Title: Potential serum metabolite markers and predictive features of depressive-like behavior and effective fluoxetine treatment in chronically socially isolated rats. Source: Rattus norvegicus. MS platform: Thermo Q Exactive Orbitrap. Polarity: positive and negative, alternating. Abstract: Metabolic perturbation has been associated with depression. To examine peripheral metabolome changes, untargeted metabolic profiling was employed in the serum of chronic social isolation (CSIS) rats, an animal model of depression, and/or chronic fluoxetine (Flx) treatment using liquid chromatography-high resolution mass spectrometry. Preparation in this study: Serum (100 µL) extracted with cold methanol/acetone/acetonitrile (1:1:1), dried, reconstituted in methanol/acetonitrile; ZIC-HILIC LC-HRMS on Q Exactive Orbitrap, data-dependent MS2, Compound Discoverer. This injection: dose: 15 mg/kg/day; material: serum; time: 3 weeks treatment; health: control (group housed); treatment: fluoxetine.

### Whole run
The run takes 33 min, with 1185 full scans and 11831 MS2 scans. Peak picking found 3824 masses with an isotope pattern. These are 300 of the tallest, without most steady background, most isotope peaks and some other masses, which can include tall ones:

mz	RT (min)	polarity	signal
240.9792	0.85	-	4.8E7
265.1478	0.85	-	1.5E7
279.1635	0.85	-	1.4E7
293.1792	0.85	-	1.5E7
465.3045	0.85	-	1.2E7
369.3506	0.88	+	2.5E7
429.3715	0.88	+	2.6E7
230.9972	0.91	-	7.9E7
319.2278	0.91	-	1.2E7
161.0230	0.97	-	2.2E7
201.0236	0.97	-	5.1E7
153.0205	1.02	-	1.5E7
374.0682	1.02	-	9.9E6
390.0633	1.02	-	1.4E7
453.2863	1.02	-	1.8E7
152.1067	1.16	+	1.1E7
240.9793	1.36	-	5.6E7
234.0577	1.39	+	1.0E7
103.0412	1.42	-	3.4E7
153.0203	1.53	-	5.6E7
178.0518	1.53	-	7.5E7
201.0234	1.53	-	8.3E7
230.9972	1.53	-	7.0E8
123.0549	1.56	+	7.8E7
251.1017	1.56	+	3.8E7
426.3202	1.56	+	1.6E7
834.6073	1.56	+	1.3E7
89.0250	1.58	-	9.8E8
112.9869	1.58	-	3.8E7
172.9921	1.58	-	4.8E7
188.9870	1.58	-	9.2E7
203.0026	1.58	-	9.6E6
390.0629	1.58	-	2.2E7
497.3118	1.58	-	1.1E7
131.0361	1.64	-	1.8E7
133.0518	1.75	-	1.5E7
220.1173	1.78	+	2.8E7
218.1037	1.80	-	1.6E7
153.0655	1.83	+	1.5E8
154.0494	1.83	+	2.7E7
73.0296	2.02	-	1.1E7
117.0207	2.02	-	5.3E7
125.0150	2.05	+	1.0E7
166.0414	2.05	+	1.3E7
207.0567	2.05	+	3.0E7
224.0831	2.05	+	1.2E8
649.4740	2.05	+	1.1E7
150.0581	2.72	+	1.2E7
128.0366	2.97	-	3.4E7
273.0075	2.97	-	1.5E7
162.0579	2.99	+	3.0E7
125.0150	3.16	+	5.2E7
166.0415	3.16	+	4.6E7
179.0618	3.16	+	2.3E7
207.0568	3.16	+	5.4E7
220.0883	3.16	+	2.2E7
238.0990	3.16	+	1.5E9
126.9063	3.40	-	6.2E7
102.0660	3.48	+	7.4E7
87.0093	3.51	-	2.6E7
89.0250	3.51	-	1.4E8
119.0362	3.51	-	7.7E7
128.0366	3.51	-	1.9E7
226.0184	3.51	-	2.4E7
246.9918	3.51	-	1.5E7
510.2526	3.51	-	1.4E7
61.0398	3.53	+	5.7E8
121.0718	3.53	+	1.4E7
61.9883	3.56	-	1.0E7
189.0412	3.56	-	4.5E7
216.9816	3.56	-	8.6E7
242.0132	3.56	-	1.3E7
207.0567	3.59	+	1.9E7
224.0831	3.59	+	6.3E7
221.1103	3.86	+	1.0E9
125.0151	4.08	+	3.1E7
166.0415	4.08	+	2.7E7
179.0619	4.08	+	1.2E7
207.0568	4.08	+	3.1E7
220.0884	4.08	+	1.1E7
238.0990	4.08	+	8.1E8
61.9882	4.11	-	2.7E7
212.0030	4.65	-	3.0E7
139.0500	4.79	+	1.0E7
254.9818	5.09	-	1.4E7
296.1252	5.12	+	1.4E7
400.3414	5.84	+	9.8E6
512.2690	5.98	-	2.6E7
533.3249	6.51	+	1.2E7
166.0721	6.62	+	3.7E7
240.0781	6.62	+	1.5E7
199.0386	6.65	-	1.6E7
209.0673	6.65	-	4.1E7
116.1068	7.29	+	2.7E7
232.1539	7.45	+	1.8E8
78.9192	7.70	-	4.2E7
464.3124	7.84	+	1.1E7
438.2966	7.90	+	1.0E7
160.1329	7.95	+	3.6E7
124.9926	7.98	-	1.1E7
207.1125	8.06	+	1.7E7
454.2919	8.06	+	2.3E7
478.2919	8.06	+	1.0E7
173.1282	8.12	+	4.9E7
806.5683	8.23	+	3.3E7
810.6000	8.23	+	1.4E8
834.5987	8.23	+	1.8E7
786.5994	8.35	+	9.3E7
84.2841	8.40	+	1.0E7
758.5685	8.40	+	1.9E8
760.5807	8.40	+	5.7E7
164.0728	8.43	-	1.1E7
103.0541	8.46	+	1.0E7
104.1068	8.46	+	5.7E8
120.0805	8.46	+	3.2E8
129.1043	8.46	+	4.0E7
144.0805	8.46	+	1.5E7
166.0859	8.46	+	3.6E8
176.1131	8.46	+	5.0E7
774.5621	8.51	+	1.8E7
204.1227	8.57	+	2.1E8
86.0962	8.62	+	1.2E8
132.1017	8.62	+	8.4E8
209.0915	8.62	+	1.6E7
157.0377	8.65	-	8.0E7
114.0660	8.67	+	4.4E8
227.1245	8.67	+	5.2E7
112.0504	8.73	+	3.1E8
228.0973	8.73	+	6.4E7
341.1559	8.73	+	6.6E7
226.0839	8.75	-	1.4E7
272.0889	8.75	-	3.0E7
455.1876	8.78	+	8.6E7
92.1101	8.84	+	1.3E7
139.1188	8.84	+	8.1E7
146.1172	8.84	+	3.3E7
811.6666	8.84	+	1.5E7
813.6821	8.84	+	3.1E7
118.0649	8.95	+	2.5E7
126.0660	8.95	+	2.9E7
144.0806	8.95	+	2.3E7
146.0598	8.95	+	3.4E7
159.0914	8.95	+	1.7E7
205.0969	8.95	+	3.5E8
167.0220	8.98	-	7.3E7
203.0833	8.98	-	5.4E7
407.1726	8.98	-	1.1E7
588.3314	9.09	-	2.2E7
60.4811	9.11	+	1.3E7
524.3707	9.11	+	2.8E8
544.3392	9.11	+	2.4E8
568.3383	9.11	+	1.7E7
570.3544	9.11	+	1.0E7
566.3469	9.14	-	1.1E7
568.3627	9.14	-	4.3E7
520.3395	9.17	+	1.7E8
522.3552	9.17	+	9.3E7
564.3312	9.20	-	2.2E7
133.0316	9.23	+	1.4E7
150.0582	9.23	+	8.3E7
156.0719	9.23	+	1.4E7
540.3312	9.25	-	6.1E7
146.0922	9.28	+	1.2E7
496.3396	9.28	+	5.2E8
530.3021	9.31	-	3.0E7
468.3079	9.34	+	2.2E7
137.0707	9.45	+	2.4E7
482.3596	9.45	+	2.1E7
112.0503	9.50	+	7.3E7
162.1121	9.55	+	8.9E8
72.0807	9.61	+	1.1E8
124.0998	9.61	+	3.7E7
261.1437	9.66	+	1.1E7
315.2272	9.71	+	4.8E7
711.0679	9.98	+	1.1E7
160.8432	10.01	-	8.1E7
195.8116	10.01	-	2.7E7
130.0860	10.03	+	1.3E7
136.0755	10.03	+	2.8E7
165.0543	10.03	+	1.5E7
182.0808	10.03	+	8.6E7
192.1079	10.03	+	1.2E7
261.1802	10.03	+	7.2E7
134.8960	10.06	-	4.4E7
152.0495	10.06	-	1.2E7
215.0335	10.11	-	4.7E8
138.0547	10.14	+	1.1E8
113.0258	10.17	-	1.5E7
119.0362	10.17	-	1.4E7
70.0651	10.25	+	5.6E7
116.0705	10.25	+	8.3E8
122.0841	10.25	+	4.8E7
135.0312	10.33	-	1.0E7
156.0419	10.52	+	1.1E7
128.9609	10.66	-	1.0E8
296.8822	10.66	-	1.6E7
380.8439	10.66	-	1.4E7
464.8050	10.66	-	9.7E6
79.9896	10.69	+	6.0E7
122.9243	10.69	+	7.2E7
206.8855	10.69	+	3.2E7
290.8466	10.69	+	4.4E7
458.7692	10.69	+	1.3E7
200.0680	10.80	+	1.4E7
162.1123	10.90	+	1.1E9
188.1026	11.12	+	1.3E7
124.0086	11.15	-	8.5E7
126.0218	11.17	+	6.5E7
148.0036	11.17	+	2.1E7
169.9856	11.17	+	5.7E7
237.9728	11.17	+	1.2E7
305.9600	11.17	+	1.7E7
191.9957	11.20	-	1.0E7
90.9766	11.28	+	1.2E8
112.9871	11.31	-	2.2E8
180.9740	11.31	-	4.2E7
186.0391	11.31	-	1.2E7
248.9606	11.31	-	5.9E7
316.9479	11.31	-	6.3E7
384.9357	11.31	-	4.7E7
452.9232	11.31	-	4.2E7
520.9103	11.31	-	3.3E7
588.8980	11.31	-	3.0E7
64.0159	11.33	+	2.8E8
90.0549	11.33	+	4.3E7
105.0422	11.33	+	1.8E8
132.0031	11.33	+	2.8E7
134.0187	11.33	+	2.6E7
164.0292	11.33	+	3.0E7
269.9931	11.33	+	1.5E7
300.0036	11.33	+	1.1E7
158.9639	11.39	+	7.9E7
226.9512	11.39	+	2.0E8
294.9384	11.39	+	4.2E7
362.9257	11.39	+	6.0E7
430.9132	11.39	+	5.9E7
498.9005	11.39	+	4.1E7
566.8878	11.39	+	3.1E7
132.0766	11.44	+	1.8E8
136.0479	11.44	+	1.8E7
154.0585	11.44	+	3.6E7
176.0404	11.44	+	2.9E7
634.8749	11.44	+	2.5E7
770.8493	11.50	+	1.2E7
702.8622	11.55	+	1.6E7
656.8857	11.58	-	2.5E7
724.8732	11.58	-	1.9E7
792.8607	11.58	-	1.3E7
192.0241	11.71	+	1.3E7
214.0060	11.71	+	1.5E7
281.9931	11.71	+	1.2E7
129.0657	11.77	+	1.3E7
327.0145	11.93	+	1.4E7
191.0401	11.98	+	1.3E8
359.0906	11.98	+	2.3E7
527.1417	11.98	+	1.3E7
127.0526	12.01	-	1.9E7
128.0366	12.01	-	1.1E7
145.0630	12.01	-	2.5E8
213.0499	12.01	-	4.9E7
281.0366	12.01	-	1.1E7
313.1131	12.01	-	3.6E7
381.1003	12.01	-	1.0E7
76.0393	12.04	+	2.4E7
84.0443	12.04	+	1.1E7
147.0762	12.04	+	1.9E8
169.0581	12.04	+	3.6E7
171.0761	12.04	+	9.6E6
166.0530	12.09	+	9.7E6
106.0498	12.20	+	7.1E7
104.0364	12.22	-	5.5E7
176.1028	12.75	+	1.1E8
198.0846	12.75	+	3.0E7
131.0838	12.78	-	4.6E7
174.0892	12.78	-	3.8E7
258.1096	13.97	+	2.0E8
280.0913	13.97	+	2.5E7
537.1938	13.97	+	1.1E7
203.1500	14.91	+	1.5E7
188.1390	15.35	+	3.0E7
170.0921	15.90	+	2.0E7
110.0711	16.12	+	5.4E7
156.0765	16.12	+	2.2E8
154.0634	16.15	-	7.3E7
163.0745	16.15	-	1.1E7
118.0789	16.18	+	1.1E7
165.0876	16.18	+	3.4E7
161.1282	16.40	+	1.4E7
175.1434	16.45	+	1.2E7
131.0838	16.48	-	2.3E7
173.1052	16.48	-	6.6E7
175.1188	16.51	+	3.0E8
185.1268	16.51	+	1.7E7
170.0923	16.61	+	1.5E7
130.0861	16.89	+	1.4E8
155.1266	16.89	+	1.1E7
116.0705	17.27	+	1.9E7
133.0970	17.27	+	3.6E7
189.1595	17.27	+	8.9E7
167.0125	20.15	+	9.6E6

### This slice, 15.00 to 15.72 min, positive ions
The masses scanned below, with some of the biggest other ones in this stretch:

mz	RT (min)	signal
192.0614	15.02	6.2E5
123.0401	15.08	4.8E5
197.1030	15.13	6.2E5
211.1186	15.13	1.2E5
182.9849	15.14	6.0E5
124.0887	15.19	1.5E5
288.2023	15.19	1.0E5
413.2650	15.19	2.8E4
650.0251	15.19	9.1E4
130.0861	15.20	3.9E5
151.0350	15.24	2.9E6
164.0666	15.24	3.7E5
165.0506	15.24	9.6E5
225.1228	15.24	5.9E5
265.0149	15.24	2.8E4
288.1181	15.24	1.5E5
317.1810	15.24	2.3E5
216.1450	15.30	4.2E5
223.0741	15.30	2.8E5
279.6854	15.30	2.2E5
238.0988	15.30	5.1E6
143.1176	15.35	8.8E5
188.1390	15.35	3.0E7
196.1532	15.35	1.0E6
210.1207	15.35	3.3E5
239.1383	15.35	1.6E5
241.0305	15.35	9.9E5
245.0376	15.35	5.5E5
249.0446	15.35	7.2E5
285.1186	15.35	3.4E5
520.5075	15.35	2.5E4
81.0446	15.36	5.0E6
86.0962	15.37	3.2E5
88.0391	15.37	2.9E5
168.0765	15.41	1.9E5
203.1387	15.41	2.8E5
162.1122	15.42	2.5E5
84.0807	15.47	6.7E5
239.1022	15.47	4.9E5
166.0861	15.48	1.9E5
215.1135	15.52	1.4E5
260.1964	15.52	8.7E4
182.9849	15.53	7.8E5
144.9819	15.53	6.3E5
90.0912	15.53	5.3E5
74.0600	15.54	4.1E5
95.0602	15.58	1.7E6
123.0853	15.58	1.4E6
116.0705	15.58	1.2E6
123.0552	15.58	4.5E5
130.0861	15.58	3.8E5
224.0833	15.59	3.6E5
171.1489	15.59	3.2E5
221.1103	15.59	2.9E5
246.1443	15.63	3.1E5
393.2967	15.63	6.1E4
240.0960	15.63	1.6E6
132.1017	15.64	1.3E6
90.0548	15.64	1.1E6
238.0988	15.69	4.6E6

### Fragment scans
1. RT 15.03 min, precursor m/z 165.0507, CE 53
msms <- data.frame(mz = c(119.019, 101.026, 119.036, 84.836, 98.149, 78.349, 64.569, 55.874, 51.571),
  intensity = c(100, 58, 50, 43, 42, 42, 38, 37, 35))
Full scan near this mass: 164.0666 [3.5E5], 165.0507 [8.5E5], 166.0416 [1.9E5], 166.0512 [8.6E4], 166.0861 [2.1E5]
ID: Likely magnesium adduct ion: MgC6H9N2O2+. A better scan would help confirm this. Confidence 0.79.

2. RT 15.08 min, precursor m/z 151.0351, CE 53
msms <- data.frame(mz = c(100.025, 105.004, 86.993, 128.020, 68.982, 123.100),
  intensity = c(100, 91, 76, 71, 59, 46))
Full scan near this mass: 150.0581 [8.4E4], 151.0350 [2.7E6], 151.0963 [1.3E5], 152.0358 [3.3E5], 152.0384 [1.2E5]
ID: Likely magnesium adduct ion: MgC5H7N2O2+. Confidence 0.84.

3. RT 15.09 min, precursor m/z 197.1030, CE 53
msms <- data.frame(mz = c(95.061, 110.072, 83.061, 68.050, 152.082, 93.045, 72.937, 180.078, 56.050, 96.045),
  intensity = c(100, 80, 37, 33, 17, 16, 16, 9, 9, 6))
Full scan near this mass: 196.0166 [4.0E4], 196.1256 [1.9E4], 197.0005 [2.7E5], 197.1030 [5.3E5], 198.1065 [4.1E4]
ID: Ion C8H13N4O2+, likely [M+H]+ of C8H12N4O2; structure open. Confidence 0.90. Class: Carboxylic acids and derivatives.
Chance of each structure for C8H12N4O2 [M+H]+: 2-acetamido-3-(1H-imidazol-5-yl)propanamide, CC(=O)NC(Cc1cnc[nH]1)C(N)=O, p=0.43; N-acetyl-2-amino-3-(1H-imidazol-5-yl)propanamide, CC(=O)NC(=O)C(N)Cc1cnc[nH]1, p=0.32; other, p=0.25
Peak assignments: 56.050 = C3H6N+; 68.050 = C4H6N+; 83.061 = C4H7N2+; 93.045 = C5H5N2+; 95.061 = C5H7N2+; 96.045 = C5H6NO+; 110.072 = C5H8N3+ (C3H5NO2 lost); 152.082 = C7H10N3O+ (CH3NO lost); 180.078 = C8H10N3O2+ (NH3 lost)

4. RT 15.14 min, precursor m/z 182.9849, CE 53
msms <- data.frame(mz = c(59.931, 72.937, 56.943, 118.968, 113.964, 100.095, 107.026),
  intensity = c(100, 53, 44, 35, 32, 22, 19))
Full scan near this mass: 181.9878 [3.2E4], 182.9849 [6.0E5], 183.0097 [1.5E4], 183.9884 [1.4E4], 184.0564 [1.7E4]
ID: Likely inorganic or metal-containing ion. Confidence 0.80.

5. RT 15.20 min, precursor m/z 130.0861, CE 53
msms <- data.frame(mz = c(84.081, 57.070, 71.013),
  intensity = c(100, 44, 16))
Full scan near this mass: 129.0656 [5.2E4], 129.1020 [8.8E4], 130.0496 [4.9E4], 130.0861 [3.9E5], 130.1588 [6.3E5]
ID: Ion C6H12NO2+, likely [M+H]+ of C6H11NO2; structure open. Confidence 0.87. Class: Carboxylic acids and derivatives. The spectrum may be mixed.
Peak assignments: 57.070 = C4H9+ (C2H3NO2 lost); 71.013 = C3H3O2+ (C3H9N lost); 84.081 = C5H10N+ (CH2O2 lost)

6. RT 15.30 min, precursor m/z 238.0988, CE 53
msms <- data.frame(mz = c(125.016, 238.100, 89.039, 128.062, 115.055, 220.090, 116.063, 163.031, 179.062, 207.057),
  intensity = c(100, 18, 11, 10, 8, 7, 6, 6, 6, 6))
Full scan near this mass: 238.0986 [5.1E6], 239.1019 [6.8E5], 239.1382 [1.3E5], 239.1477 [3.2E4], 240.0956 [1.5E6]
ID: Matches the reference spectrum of Ketamine. Formula C13H16ClNO, ion [M+H]+, structure CNC1(c2ccccc2Cl)CCCCC1=O. Isomers are not excluded. Compound class: Benzenoids > Benzene and substituted derivatives.
Peak assignments: 89.039 = C7H5+; 115.055 = C9H7+; 125.016 = C7H6Cl+ chlorobenzyl; 128.062 = C10H8+•; 163.031 = C10H8Cl+ (C3H9NO lost); 238.100 = C13H17ClNO+ (precursor)

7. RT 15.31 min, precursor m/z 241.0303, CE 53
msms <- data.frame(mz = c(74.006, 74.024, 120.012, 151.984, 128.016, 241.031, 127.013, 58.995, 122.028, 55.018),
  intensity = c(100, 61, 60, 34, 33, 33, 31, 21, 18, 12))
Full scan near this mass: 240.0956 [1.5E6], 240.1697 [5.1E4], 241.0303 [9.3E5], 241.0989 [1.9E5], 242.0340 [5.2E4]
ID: Level 3: C6H12N2O4S2 | [M+H]+ | Cystine or isomer | NC(CSSCC(N)C(=O)O)C(=O)O. Class: Carboxylic acids and derivatives.
Peak assignments: 58.995 = C2H3S+; 74.006 = C2H4NS+; 74.024 = C2H4NO2+; 120.012 = C3H6NO2S+; 122.028 = C3H8NO2S+; 151.984 = C3H6NO2S2+ (C3H7NO2 lost); 241.031 = C6H13N2O4S2+ (precursor)

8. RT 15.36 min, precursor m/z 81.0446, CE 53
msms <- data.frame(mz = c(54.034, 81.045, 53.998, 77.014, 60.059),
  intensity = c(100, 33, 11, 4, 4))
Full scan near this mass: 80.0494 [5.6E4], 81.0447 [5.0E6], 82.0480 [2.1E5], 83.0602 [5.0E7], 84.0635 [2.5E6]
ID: The ion is C4H5N2+. Confidence 0.99.
Chance of each structure for C4H4N2 [M+H]+: Pyrimidine, c1cncnc1, p=0.08; Pyrazine, c1cnccn1, p=0.08; other, p=0.84
Peak assignments: 54.034 = C3H4N+ (HCN lost); 81.045 = C4H5N2+ (precursor)

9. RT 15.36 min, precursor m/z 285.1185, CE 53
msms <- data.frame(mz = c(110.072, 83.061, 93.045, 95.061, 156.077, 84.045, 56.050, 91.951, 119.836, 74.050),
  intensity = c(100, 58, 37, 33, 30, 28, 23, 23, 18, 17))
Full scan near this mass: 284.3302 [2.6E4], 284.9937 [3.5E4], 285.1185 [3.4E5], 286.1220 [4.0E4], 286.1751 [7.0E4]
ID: Ion C11H17N4O5+, likely [M+H]+ of C11H16N4O5; structure open. Confidence 0.94. Class: Carboxylic acids and derivatives.
Chance of each structure for C11H16N4O5 [M+H]+: Glutamylhistidine, NC(CCC(=O)O)C(=O)NC(Cc1c[nH]cn1)C(=O)O, p=0.22; other, p=0.78
Peak assignments: 56.050 = C3H6N+; 83.061 = C4H7N2+; 84.045 = C4H6NO+; 93.045 = C5H5N2+; 95.061 = C5H7N2+; 110.072 = C5H8N3+; 156.077 = C6H10N3O2+

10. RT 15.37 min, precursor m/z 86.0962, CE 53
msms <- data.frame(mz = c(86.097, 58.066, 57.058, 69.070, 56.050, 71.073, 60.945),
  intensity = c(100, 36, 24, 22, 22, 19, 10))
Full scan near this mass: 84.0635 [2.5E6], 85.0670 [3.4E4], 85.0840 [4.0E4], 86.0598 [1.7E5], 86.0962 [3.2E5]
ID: The ion is C5H12N+. Confidence 1.00.
Peak assignments: 56.050 = C3H6N+ (C2H6 lost); 58.066 = C3H8N+ (C2H4 lost); 69.070 = C5H9+ (NH3 lost); 86.097 = C5H12N+ (precursor)

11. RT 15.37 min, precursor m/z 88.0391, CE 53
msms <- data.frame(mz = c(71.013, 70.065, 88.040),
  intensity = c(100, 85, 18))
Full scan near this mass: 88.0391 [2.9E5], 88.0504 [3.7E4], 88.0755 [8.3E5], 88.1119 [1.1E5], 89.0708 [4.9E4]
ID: The ion is C3H6NO2+. Confidence 0.99.
Peak assignments: 71.013 = C3H3O2+ (NH3 lost); 88.040 = C3H6NO2+ (precursor)

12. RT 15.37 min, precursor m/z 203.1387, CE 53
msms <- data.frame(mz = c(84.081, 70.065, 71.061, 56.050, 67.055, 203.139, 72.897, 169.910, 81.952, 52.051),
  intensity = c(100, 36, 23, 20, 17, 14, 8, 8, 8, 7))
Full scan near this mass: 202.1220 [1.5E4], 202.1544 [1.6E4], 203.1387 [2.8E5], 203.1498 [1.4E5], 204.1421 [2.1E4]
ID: Ion C9H19N2O3+, likely [M+H]+ of C9H18N2O3; structure open. Confidence 0.88. Class: Carboxylic acids and derivatives.
Peak assignments: 56.050 = C3H6N+; 67.055 = C5H7+; 70.065 = C4H8N+; 71.061 = C3H7N2+; 84.081 = C5H10N+; 203.139 = C9H19N2O3+ (precursor)

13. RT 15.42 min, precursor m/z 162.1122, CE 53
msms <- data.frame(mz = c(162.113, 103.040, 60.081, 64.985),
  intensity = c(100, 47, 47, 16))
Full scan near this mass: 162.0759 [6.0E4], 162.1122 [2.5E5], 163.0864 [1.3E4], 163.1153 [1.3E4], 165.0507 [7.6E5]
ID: The ion is C7H16NO3+. Confidence 1.00.
Peak assignments: 60.081 = C3H10N+; 103.040 = C4H7O3+ (C3H9N lost); 162.113 = C7H16NO3+ (precursor)

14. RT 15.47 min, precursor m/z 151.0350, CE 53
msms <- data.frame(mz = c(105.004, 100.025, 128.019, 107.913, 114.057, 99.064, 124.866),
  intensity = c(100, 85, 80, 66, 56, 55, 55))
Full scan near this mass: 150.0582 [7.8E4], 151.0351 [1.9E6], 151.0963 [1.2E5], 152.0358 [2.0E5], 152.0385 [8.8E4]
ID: Likely magnesium adduct ion: MgC5H7N2O2+. Confidence 0.51.

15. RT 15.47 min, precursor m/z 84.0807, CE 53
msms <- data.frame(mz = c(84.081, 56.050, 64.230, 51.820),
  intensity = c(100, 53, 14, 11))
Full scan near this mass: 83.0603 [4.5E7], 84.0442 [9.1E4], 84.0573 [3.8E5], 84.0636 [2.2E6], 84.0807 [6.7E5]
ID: Ion C5H10N+, likely [M+H]+ of C5H9N; structure open. A better scan would help confirm this. Confidence 0.71. The spectrum may be mixed.
Chance of each structure for C5H9N [M+H]+: 2-Methylbutyronitrile, CCC(C)C#N, p=0.24; 1-methyl-1-azaspiro[2.2]pentane, CN1CC12CC2, p=0.03; other, p=0.73
Peak assignments: 56.050 = C3H6N+ (C2H4 lost); 84.081 = C5H10N+ (precursor)

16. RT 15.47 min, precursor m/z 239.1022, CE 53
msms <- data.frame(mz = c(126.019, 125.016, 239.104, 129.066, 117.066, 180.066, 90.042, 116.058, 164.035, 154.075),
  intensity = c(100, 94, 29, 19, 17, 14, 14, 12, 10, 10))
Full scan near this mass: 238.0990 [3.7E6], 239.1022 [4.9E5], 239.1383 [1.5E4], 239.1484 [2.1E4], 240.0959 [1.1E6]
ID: The ion is C13H17ClNO+. The selected precursor is its M+1 isotope peak.

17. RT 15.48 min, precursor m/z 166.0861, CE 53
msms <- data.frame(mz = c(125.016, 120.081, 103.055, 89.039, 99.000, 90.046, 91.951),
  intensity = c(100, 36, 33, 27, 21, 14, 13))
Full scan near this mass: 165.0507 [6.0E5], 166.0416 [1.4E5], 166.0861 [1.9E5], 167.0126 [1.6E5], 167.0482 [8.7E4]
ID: The ion is C9H12NO2+. Much of the strong signal is not assigned to this ion. The spectrum may be mixed.

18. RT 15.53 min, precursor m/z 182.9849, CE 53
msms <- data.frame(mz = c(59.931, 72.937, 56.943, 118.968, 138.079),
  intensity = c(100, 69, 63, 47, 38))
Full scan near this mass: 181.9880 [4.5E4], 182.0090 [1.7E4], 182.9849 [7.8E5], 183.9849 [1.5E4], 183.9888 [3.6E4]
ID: Likely inorganic or metal-containing ion. Confidence 0.65.

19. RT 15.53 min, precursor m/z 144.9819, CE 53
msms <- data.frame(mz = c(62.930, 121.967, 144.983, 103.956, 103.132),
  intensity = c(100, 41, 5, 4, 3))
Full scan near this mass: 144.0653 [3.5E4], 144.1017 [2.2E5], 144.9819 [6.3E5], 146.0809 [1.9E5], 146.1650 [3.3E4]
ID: Likely inorganic or metal-containing ion. Confidence 0.80.

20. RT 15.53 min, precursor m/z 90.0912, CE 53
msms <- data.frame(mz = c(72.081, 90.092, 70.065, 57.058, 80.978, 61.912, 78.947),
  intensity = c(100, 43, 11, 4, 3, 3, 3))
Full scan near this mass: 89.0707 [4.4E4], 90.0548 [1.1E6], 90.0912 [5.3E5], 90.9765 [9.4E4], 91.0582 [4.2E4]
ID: Ion C4H12NO+, likely [M+H]+ of C4H11NO; structure open. Confidence 0.77. The spectrum may be mixed.
Chance of each structure for C4H11NO [M+H]+: Dimethylethanolamine, CN(C)CCO, p=0.21; 2-(ethylamino)ethanol, CCNCCO, p=0.03; other, p=0.76
Peak assignments: 72.081 = C4H10N+ (H2O lost); 90.092 = C4H12NO+ (precursor)

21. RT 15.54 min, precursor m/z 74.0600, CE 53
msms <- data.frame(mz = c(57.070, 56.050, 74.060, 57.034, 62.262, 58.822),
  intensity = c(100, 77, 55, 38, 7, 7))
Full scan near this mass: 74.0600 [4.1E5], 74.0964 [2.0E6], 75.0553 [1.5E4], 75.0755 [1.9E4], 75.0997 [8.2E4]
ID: Ion C3H8NO+, likely [M+H]+ of C3H7NO; structure open. Confidence 0.88. The spectrum may be mixed.
Chance of each structure for C3H7NO [M+H]+: Aminoacetone, CC(=O)CN, p=0.51; other, p=0.49
Peak assignments: 56.050 = C3H6N+ (H2O lost); 57.034 = C3H5O+ (NH3 lost); 74.060 = C3H8NO+ (precursor)

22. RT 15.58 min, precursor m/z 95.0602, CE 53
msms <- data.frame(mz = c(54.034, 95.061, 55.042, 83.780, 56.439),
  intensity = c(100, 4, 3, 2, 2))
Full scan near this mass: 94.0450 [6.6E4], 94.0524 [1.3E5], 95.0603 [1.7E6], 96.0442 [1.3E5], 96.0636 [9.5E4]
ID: The ion is C5H7N2+. Confidence 1.00.
Peak assignments: 54.034 = C3H4N+ (C2H3N lost); 95.061 = C5H7N2+ (precursor)

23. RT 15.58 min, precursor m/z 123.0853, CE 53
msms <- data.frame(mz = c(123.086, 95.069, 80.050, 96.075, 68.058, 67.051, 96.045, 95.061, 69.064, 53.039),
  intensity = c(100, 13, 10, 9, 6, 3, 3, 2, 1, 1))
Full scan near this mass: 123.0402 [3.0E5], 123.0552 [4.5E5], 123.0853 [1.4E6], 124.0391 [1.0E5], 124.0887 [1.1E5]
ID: Neutral losses: HCN to 96.075.

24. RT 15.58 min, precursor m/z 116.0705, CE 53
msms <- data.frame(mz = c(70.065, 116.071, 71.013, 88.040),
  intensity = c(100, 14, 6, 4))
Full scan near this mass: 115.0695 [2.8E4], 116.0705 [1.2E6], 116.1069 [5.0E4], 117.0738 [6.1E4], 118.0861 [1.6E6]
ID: Ion C5H10NO2+, likely [M+H]+ of C5H9NO2; structure open. Confidence 0.77. Class: Carboxylic acids and derivatives.
Chance of each structure for C5H9NO2 [M+H]+: Proline, O=C(O)C1CCCN1, p=0.34; other, p=0.66
Peak assignments: 70.065 = C4H8N+ (CH2O2 lost); 71.013 = C3H3O2+ (C2H7N lost); 88.040 = C3H6NO2+ (C2H4 lost); 116.071 = C5H10NO2+ (precursor)

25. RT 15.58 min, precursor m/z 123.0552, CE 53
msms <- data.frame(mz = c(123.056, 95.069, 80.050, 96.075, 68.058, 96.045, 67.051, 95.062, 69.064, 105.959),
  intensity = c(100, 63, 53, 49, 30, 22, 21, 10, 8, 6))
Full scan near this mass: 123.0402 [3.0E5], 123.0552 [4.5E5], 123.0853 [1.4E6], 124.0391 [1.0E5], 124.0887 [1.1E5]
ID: The ion is C6H7N2O+. The spectrum may be mixed.

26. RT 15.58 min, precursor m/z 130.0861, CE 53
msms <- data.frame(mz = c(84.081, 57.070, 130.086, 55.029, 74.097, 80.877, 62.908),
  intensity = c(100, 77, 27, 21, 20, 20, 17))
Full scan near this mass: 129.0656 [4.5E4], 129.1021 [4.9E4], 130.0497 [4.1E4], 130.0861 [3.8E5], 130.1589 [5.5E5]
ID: The ion is C6H12NO2+. Possibly formed in the source. Confidence 1.00.
Peak assignments: 57.070 = C4H9+ (C2H3NO2 lost); 74.097 = C4H12N+ (C2O2 lost); 84.081 = C5H10N+ (CH2O2 lost); 130.086 = C6H12NO2+ (precursor)

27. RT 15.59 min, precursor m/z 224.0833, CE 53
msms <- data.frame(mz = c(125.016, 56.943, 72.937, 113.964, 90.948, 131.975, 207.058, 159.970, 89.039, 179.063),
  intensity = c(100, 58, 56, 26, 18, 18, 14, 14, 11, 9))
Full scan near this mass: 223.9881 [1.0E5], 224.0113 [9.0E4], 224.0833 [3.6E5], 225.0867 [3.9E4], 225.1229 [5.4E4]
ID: Best ion formula, uncertain: C12H15ClNO+. Another ion of the same compound would help confirm this. Much of the strong signal is not assigned to this ion.

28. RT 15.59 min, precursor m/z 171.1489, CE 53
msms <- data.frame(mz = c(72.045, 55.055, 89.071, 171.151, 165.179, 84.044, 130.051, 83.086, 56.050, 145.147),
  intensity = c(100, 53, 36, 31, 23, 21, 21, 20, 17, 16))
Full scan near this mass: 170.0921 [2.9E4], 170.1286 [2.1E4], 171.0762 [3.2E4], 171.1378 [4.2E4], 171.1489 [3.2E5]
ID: Ion C9H19N2O+, likely [M+H]+ of C9H18N2O; structure open. Confidence 0.82.
Chance of each structure for C9H18N2O [M+H]+: 3-Cyclohexyl-1,1-dimethylurea, CN(C)C(=O)NC1CCCCC1, p=0.29; N,N,4,4,6-pentamethyl-5,6-dihydro-1,3-oxazin-2-amine, CC1CC(C)(C)N=C(N(C)C)O1, p=0.10; other, p=0.61
Peak assignments: 55.055 = C4H7+; 56.050 = C3H6N+; 72.045 = C3H6NO+ (C6H13N lost); 83.086 = C6H11+ (C3H8N2O lost); 84.044 = C4H6NO+ (C5H13N lost); 89.071 = C3H9N2O+ (C6H10 lost); 171.151 = C9H19N2O+ (precursor)

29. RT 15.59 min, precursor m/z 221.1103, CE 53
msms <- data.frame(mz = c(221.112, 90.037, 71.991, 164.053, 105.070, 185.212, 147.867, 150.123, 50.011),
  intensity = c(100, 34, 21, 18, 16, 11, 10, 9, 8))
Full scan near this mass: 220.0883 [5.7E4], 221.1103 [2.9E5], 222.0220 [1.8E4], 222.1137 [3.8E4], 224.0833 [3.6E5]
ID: Xylazine, Cc1cccc(C)c1NC1=NCCCS1 or a close isomer (C12H16N2S, [M+H]+). Confidence 0.91. Class: Benzene and substituted derivatives.
Chance of each structure for C12H16N2S [M+H]+: Xylazine, Cc1cccc(C)c1NC1=NCCCS1, p=0.45; other, p=0.55
Peak assignments: 71.991 = C2H2NS+; 90.037 = C3H8NS+; 105.070 = C8H9+; 164.053 = C9H10NS+ (C3H7N lost); 221.112 = C12H17N2S+ (precursor)

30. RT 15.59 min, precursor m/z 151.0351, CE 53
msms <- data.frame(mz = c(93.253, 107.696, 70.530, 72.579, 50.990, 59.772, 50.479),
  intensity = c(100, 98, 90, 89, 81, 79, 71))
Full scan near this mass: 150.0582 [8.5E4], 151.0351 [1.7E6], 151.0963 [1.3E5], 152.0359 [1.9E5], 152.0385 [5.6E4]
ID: Likely magnesium adduct ion: MgC5H7N2O2+. A better scan would help confirm this. Confidence 0.82.

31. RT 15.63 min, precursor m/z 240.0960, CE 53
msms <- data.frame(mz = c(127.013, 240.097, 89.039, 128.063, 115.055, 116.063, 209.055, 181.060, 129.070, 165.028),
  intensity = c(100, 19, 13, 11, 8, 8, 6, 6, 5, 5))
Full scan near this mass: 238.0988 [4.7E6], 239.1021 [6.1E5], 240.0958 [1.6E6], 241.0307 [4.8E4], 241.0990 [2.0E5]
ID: The ion is C13H17ClNO+. The selected precursor is its M+2 isotope peak.

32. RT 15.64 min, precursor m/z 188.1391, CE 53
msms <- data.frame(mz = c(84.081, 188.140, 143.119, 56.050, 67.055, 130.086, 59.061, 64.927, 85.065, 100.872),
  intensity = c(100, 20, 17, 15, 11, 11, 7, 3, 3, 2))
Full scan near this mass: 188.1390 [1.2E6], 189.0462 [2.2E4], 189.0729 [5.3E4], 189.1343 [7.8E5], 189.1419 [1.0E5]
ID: [M+H]+ of C8H17N3O2. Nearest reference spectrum NIL, CC(N)=NCCCCC(N)C(=O)O; the fit is partial, so an isomer is as likely. Belongs to Carboxylic acids and derivatives.
Peak assignments: 59.061 = C2H7N2+; 67.055 = C5H7+; 84.081 = C5H10N+; 85.065 = C5H9O+; 130.086 = C6H12NO2+ (C2H6N2 lost); 143.119 = C7H15N2O+ (CH3NO lost); 188.140 = C8H18N3O2+ (precursor)

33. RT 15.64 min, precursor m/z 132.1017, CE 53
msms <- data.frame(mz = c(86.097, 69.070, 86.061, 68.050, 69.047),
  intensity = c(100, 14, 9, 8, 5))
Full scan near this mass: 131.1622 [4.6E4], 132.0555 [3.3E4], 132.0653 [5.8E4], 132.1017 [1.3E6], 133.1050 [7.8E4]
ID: Ion C6H14NO2+, likely [M+H]+ of C6H13NO2; structure open. Confidence 0.85. Class: Carboxylic acids and derivatives.
Chance of each structure for C6H13NO2 [M+H]+: Leucine, CC(C)CC(N)C(=O)O, p=0.27; other, p=0.73
Peak assignments: 68.050 = C4H6N+; 69.070 = C5H9+ (CH5NO2 lost); 86.061 = C4H8NO+ (C2H6O lost); 86.097 = C5H12N+ (CH2O2 lost)

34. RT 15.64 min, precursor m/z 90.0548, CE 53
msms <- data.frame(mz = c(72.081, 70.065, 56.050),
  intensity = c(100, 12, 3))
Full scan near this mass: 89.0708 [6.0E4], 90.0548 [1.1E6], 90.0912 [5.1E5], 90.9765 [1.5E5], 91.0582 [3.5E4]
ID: The ion is C3H8NO2+. Much of the strong signal is not assigned to this ion.

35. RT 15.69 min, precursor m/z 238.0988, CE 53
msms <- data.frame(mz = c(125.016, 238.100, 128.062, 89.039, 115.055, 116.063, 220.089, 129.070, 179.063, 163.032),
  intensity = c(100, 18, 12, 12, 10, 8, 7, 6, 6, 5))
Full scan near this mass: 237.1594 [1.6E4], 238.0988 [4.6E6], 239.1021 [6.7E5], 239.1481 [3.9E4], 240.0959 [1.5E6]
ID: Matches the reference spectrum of Ketamine. Formula C13H16ClNO, ion [M+H]+, structure CNC1(c2ccccc2Cl)CCCCC1=O. Compound class: Benzene and substituted derivatives.
Peak assignments: 89.039 = C7H5+; 115.055 = C9H7+; 125.016 = C7H6Cl+ chlorobenzyl; 128.062 = C10H8+•; 129.070 = C10H9+; 163.032 = C10H8Cl+ (C3H9NO lost); 238.100 = C13H17ClNO+ (precursor)

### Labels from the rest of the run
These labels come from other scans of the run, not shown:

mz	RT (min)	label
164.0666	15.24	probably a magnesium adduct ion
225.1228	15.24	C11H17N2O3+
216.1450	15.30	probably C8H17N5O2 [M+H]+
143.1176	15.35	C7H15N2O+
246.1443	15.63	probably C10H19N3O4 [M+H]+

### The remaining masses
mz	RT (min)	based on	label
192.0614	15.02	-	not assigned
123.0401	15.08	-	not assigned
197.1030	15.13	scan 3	probably C8H12N4O2 [M+H]+
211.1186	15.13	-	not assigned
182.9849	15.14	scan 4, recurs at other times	probably an inorganic or metal-containing ion (perhaps background, or a peak's tail)
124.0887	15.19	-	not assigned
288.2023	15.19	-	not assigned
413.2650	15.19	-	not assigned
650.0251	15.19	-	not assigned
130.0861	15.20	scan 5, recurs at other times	probably C6H11NO2 [M+H]+ (the spectrum may be mixed) (perhaps background, or a peak's tail)
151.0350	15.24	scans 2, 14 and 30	probably a magnesium adduct ion
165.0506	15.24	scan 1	probably a magnesium adduct ion
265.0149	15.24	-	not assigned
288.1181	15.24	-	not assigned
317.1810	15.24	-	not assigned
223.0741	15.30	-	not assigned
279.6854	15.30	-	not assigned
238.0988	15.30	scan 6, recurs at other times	putatively Ketamine, C13H16ClNO [M+H]+ (perhaps background, or a peak's tail)
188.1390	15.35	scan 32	tentatively NIL or an isomer, C8H17N3O2 [M+H]+
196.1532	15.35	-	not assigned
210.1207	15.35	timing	probably [M+Na]+ of the molecule that gives 188.1390 (tentatively NIL or an isomer)
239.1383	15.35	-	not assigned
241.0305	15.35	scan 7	tentatively Cystine or an isomer, C6H12N2O4S2 [M+H]+
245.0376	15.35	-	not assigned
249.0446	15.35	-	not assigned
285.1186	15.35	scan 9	probably C11H16N4O5 [M+H]+
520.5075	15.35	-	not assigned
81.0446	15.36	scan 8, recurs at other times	C4H5N2+ (perhaps background, or a peak's tail)
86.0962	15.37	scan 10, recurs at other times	C5H12N+ (perhaps background, or a peak's tail)
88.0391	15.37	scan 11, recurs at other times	C3H6NO2+ (perhaps background, or a peak's tail)
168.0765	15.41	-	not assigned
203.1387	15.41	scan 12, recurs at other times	probably C9H18N2O3 [M+H]+ (perhaps background, or a peak's tail)
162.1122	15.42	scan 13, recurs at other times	C7H16NO3+ (perhaps background, or a peak's tail)
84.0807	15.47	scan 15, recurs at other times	probably C5H9N [M+H]+ (the spectrum may be mixed) (perhaps background, or a peak's tail)
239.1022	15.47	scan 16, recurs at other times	perhaps an isotope peak of C13H17ClNO+ (perhaps background, or a peak's tail)
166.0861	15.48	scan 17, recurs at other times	probably C9H12NO2+ (the spectrum may be mixed) (perhaps background, or a peak's tail)
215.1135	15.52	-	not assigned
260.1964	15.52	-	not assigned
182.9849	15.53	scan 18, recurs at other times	probably an inorganic or metal-containing ion (perhaps background, or a peak's tail)
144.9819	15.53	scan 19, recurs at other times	probably an inorganic or metal-containing ion (perhaps background, or a peak's tail)
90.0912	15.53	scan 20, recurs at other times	probably C4H11NO [M+H]+ (the spectrum may be mixed) (perhaps background, or a peak's tail)
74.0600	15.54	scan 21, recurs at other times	probably C3H7NO [M+H]+ (the spectrum may be mixed) (perhaps background, or a peak's tail)
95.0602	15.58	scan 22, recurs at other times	C5H7N2+ (perhaps background, or a peak's tail)
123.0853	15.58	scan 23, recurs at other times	not assigned (perhaps background, or a peak's tail)
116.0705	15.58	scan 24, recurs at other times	probably C5H9NO2 [M+H]+ (perhaps background, or a peak's tail)
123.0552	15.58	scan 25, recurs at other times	probably C6H7N2O+ (the spectrum may be mixed) (perhaps background, or a peak's tail)
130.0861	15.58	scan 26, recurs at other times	C6H12NO2+ (perhaps background, or a peak's tail)
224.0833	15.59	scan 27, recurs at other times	tentatively C12H15ClNO+ (the spectrum may be mixed) (perhaps background, or a peak's tail)
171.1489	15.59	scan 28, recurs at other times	probably C9H18N2O [M+H]+ (perhaps background, or a peak's tail)
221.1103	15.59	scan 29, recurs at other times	Xylazine or an isomer, C12H16N2S [M+H]+ (perhaps background, or a peak's tail)
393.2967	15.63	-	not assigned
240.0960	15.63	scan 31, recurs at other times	perhaps an isotope peak of C13H17ClNO+ (perhaps background, or a peak's tail)
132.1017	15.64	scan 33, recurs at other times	probably C6H13NO2 [M+H]+ (perhaps background, or a peak's tail)
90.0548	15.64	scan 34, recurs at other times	probably C3H8NO2+ (the spectrum may be mixed) (perhaps background, or a peak's tail)
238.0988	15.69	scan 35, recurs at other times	putatively Ketamine, C13H16ClNO [M+H]+ (perhaps background, or a peak's tail)

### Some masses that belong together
- At 15.35 min, 2 masses probably come from one molecule, tentatively NIL or an isomer (C8H17N3O2): 188.1390 [M+H]+ and 210.1207 [M+Na]+.